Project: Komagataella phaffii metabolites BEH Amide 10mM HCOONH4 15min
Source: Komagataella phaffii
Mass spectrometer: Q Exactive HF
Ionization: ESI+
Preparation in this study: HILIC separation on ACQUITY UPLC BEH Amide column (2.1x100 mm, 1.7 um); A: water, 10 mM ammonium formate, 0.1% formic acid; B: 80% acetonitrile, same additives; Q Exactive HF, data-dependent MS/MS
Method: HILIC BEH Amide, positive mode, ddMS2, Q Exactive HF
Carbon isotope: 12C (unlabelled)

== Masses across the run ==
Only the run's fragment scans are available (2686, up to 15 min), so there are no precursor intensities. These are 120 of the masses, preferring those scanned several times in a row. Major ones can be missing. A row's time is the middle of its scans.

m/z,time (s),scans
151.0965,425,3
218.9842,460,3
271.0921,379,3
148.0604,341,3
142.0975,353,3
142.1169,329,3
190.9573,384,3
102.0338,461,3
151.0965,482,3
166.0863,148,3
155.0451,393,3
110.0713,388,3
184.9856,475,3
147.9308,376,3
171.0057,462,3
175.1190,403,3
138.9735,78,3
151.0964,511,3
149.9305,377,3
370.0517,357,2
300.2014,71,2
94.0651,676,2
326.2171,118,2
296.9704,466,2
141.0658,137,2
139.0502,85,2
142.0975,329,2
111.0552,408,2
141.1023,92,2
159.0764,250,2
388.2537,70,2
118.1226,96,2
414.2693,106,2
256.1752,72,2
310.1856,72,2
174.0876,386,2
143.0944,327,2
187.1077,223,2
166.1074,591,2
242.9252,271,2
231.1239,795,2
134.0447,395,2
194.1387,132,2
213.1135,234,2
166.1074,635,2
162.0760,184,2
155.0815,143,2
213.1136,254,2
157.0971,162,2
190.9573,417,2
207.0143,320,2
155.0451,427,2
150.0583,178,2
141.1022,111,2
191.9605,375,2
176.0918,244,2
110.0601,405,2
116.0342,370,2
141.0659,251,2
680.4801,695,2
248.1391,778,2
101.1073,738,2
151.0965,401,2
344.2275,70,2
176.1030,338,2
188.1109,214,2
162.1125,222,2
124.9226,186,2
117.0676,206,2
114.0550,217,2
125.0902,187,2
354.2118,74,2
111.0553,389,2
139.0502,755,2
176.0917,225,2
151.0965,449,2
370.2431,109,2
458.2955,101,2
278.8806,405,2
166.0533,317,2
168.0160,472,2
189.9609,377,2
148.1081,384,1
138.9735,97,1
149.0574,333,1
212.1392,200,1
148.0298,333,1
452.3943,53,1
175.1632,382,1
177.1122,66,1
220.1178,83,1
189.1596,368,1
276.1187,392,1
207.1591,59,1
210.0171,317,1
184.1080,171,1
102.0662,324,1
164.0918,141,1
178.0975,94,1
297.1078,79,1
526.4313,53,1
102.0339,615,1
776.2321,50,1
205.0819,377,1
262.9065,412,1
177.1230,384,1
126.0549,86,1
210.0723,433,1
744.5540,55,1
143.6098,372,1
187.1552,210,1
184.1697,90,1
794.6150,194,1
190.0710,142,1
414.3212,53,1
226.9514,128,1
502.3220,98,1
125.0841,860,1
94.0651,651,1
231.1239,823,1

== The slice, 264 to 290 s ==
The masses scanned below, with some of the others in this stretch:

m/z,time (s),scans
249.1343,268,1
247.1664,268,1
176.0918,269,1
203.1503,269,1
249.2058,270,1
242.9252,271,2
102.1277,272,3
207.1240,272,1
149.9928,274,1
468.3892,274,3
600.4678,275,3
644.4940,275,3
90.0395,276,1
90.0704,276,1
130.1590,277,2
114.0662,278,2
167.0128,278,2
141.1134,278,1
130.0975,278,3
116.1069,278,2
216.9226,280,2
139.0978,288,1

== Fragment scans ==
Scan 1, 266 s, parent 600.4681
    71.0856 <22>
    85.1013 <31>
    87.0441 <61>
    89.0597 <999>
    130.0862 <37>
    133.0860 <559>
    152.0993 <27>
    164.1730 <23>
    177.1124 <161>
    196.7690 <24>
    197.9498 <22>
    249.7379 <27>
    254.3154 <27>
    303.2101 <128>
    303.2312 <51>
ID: Polidocanol, CCCCCCCCCCCCOCCOCCOCCOCCOCCOCCOCCOCCOCCO or a close isomer (C30H62O10, [M+NH4]+). Class: Organooxygen compounds.
Peak assignments:
- m/z 87.0441 C4H7O2+
- m/z 89.0597 C4H9O2+
- m/z 133.0860 C6H13O3+
- m/z 177.1124 C8H17O4+
- m/z 303.2101 C23H27+
- m/z 303.2312 C20H31O2+
Chance of each structure for C30H62O10 [M+NH4]+:
- Polidocanol, CCCCCCCCCCCCOCCOCCOCCOCCOCCOCCOCCOCCOCCO, p=42%
- something else, p=58%

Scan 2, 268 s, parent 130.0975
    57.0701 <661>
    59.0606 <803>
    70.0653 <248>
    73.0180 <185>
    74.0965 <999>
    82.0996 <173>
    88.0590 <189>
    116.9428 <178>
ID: Ion formula C5H12N3O+; adduct and structure open.
Peak assignments:
- m/z 57.0701 C4H9+ loss of CH3N3O
- m/z 59.0606 C2H7N2+ loss of C3H5NO
- m/z 70.0653 C4H8N+ loss of CH4N2O
- m/z 74.0965 C4H12N+ loss of CN2O

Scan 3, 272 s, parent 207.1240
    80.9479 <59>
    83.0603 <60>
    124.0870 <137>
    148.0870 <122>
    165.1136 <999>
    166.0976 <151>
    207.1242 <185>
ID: Ion formula C10H15N4O+; adduct and structure open.
Peak assignments:
- m/z 83.0603 C4H7N2+ loss of C6H8N2O
- m/z 124.0870 C6H10N3+ loss of C4H5NO
- m/z 148.0870 C8H10N3+ loss of C2H5NO
- m/z 165.1136 C8H13N4+ loss of C2H2O
- m/z 166.0976 C8H12N3O+ loss of C2H3N
- m/z 207.1242 precursor

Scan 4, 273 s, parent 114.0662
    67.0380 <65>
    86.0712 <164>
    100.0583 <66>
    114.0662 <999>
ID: Likely formula C4H7N3O ([M+H]+, ion C4H8N3O+).
Peak assignments:
- m/z 86.0712 C3H8N3+ loss of CO
- m/z 114.0662 precursor
Chance of each structure for C4H7N3O [M+H]+:
- Creatinine, CN1CC(=O)NC1=N, p=30%
- something else, p=70%

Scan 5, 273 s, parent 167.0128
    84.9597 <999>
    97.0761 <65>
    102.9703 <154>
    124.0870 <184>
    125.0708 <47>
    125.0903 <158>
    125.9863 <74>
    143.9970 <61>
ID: Reads as calcium adduct ion (CaC5H7N2O2+).

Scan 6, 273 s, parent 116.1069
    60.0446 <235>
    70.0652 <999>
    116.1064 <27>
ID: Ion formula C6H14NO+; adduct and structure open.
Peak assignments:
- m/z 60.0446 C2H6NO+ loss of C4H8
- m/z 70.0652 C4H8N+ loss of C2H6O
- m/z 116.1064 precursor

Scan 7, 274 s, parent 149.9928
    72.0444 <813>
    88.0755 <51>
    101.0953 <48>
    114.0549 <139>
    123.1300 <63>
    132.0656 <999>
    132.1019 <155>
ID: Not annotated.

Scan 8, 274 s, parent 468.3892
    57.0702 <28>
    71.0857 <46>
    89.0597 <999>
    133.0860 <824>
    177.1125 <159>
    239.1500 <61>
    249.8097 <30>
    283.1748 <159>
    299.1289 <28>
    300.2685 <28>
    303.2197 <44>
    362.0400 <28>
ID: Likely formula C24H50O7 ([M+NH4]+, ion C24H54NO7+). Class: Organooxygen compounds.
Peak assignments:
- m/z 71.0857 C5H11+
- m/z 239.1500 C10H23O6+
- m/z 283.1748 C12H27O7+ loss of C12H27N
Chance of each structure for C24H50O7 [M+NH4]+:
- Hexaethylene glycol monododecyl ether, CCCCCCCCCCCCOCCOCCOCCOCCOCCOCCO, p=9%
- CCCCCCCCCCC(C)OCCOCCOCCOCCOCCOCCO (in silico), p=5%
- CCCCCCCC(CCCC)OCCOCCOCCOCCOCCOCCO, p=4%
- something else, p=82%

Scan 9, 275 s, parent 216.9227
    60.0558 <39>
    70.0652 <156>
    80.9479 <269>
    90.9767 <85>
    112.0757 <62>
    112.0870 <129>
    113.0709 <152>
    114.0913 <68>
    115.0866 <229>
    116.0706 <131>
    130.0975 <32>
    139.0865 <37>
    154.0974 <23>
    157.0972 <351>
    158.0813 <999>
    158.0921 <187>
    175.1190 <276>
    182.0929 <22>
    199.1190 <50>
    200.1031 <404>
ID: Reads as salt cluster ion (C2O2ClF3Na3+). This scan alone may not settle the call.

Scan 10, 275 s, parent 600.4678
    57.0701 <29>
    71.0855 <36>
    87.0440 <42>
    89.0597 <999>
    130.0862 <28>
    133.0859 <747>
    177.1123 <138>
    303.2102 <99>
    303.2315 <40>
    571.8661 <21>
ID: Polidocanol, CCCCCCCCCCCCOCCOCCOCCOCCOCCOCCOCCOCCOCCO or a close isomer (C30H62O10, [M+NH4]+). Class: Organooxygen compounds.
Peak assignments:
- m/z 87.0440 C4H7O2+
- m/z 89.0597 C4H9O2+
- m/z 133.0859 C6H13O3+
- m/z 177.1123 C8H17O4+
- m/z 303.2102 C23H27+
- m/z 303.2315 C20H31O2+
Chance of each structure for C30H62O10 [M+NH4]+:
- Polidocanol, CCCCCCCCCCCCOCCOCCOCCOCCOCCOCCOCCOCCOCCO, p=42%
- something else, p=58%

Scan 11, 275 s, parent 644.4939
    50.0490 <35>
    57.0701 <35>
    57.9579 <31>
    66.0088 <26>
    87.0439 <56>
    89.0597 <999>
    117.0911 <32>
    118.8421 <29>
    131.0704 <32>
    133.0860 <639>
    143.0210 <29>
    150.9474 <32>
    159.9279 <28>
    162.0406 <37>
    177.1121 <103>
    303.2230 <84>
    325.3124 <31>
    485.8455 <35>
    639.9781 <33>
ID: Likely formula C32H66O11 ([M+NH4]+, ion C32H70NO11+). Class: Organooxygen compounds.
Peak assignments:
- m/z 87.0439 C4H7O2+
- m/z 89.0597 C4H9O2+
- m/z 133.0860 C6H13O3+
- m/z 177.1121 C8H17O4+
Chance of each structure for C32H66O11 [M+NH4]+:
- CCCCCCCCCCCCOCCOCCOCCOCCOCCOCCOCCOCCOCCOCCO, p=20%
- CC(C)CC(C)CC(CC(C)C)OCCOCCOCCOCCOCCOCCOCCOCCOCCOCCO, p=6%
- CCCCCCCCCCC(C)OCCOCCOCCOCCOCCOCCOCCOCCOCCOCCO (in silico), p=4%
- something else, p=70%

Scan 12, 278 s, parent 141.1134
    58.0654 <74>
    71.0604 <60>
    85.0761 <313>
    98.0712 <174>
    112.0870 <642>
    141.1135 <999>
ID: C6H12N4, seen as [M+H]+. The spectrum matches Methenamine, C1N2CN3CN1CN(C2)C3 (MSI level 2). (Triazinanes).
Peak assignments:
- m/z 58.0654 C3H8N+ loss of C3H5N3
- m/z 71.0604 C3H7N2+ loss of C3H6N2
- m/z 85.0761 C4H9N2+ loss of C2H4N2
- m/z 98.0712 C4H8N3+ loss of C2H5N
- m/z 112.0870 C5H10N3+ loss of CH3N
- m/z 141.1135 precursor

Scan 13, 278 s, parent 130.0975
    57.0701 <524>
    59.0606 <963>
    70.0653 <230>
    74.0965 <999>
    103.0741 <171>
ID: Ion formula C5H12N3O+; adduct and structure open.
Peak assignments:
- m/z 57.0701 C4H9+ loss of CH3N3O
- m/z 59.0606 C2H7N2+ loss of C3H5NO
- m/z 70.0653 C4H8N+ loss of CH4N2O
- m/z 74.0965 C4H12N+ loss of CN2O

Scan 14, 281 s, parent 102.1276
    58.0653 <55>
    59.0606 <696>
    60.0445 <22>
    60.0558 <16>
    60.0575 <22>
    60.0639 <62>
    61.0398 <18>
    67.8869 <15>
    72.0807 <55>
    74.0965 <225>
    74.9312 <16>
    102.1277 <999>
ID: Ion formula C6H16N+; adduct and structure open.

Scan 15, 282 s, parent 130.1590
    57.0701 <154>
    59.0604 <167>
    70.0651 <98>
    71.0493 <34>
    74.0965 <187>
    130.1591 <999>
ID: Ion formula C8H20N+; adduct and structure open. Class: Organonitrogen compounds.
Peak assignments:
- m/z 57.0701 C4H9+ loss of C4H11N
- m/z 74.0965 C4H12N+ loss of C4H8
- m/z 130.1591 precursor

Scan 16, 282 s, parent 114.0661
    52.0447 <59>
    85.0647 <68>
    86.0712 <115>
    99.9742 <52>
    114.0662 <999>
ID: Likely formula C4H7N3O ([M+H]+, ion C4H8N3O+).

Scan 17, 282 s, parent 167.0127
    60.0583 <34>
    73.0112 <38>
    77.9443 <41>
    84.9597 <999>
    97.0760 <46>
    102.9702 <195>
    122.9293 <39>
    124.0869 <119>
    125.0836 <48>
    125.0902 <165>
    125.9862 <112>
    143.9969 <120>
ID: Likely inorganic or metal-containing ion.

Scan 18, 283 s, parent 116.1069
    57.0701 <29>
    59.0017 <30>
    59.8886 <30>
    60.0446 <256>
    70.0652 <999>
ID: Ion formula C6H14NO+; adduct and structure open.
Peak assignments:
- m/z 60.0446 C2H6NO+ loss of C4H8
- m/z 70.0652 C4H8N+ loss of C2H6O

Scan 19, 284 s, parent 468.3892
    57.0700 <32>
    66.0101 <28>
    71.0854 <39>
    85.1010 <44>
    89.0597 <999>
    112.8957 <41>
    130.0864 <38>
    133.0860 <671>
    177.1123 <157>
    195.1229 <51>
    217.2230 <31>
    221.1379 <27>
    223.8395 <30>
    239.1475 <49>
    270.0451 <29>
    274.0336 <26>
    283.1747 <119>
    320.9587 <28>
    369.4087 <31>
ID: Likely formula C24H50O7 ([M+NH4]+, ion C24H54NO7+). Class: Organooxygen compounds.
Peak assignments:
- m/z 85.1010 C6H13+
- m/z 195.1229 C8H19O5+
- m/z 283.1747 C12H27O7+ loss of C12H27N
Chance of each structure for C24H50O7 [M+NH4]+:
- Hexaethylene glycol monododecyl ether, CCCCCCCCCCCCOCCOCCOCCOCCOCCOCCO, p=21%
- CCCCCCCCCCC(C)OCCOCCOCCOCCOCCOCCO (in silico), p=5%
- something else, p=74%

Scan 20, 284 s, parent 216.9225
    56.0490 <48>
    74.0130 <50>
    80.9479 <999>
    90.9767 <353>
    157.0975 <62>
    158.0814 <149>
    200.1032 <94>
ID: Reads as salt cluster ion (C2O2ClF3Na3+).

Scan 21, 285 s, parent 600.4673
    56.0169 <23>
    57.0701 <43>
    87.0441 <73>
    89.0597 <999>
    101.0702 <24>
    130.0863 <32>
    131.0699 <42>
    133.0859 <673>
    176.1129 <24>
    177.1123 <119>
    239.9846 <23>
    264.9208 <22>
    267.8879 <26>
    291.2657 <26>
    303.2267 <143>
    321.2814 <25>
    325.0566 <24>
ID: Polidocanol, CCCCCCCCCCCCOCCOCCOCCOCCOCCOCCOCCOCCOCCO or a close isomer (C30H62O10, [M+NH4]+). Class: Organooxygen compounds.
Peak assignments:
- m/z 57.0701 C4H9+
- m/z 87.0441 C4H7O2+
- m/z 89.0597 C4H9O2+
- m/z 131.0699 C6H11O3+
- m/z 133.0859 C6H13O3+
- m/z 177.1123 C8H17O4+
Chance of each structure for C30H62O10 [M+NH4]+:
- Polidocanol, CCCCCCCCCCCCOCCOCCOCCOCCOCCOCCOCCOCCOCCO, p=43%
- something else, p=57%

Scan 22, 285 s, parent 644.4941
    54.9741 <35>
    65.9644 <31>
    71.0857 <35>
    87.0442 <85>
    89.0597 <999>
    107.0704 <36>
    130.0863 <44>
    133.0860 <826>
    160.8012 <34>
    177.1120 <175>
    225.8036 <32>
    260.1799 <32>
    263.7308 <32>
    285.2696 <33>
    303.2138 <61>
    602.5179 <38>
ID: Likely formula C32H66O11 ([M+NH4]+, ion C32H70NO11+). Class: Organooxygen compounds.
Peak assignments:
- m/z 87.0442 C4H7O2+
- m/z 89.0597 C4H9O2+
- m/z 133.0860 C6H13O3+
- m/z 177.1120 C8H17O4+
Chance of each structure for C32H66O11 [M+NH4]+:
- CCCCCCCCCCCCOCCOCCOCCOCCOCCOCCOCCOCCOCCOCCO, p=20%
- CC(C)CC(C)CC(CC(C)C)OCCOCCOCCOCCOCCOCCOCCOCCOCCOCCO, p=6%
- CCCCCCCCCCC(C)OCCOCCOCCOCCOCCOCCOCCOCCOCCOCCO (in silico), p=4%
- something else, p=70%

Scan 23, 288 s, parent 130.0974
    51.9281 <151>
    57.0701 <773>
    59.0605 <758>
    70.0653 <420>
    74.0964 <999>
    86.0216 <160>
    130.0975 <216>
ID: Ion formula C5H12N3O+; adduct and structure open.
Peak assignments:
- m/z 57.0701 C4H9+ loss of CH3N3O
- m/z 59.0605 C2H7N2+ loss of C3H5NO
- m/z 70.0653 C4H8N+ loss of CH4N2O
- m/z 74.0964 C4H12N+ loss of CN2O
- m/z 130.0975 precursor

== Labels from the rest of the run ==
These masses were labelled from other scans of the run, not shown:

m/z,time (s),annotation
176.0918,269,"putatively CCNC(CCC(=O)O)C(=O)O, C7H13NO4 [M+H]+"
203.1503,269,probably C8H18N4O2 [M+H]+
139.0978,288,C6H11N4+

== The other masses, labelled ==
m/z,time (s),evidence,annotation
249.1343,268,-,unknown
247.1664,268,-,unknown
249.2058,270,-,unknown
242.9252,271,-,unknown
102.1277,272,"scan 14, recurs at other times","probably C6H16N+ (perhaps background, or a peak's tail)"
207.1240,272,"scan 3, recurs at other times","C10H15N4O+ (perhaps background, or a peak's tail)"
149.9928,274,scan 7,unknown
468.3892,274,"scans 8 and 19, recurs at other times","probably C24H50O7 [M+NH4]+ (perhaps background, or a peak's tail)"
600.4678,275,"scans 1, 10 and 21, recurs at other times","Polidocanol or an isomer, C30H62O10 [M+NH4]+, usually a lab contaminant (perhaps background, or a peak's tail)"
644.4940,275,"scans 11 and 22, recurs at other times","probably C32H66O11 [M+NH4]+ (perhaps background, or a peak's tail)"
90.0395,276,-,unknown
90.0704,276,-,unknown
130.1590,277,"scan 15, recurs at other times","C8H20N+ (perhaps background, or a peak's tail)"
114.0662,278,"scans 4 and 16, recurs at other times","probably C4H7N3O [M+H]+ (perhaps background, or a peak's tail)"
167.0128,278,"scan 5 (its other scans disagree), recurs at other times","probably a calcium adduct ion (perhaps background, or a peak's tail)"
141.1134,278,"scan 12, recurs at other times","putatively Methenamine, C6H12N4 [M+H]+, usually a lab contaminant (perhaps background, or a peak's tail)"
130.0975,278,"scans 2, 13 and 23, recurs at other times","C5H12N3O+ (perhaps background, or a peak's tail)"
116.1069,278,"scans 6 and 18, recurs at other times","C6H14NO+ (perhaps background, or a peak's tail)"
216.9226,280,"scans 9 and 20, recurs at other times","probably a salt cluster ion (perhaps background, or a peak's tail)"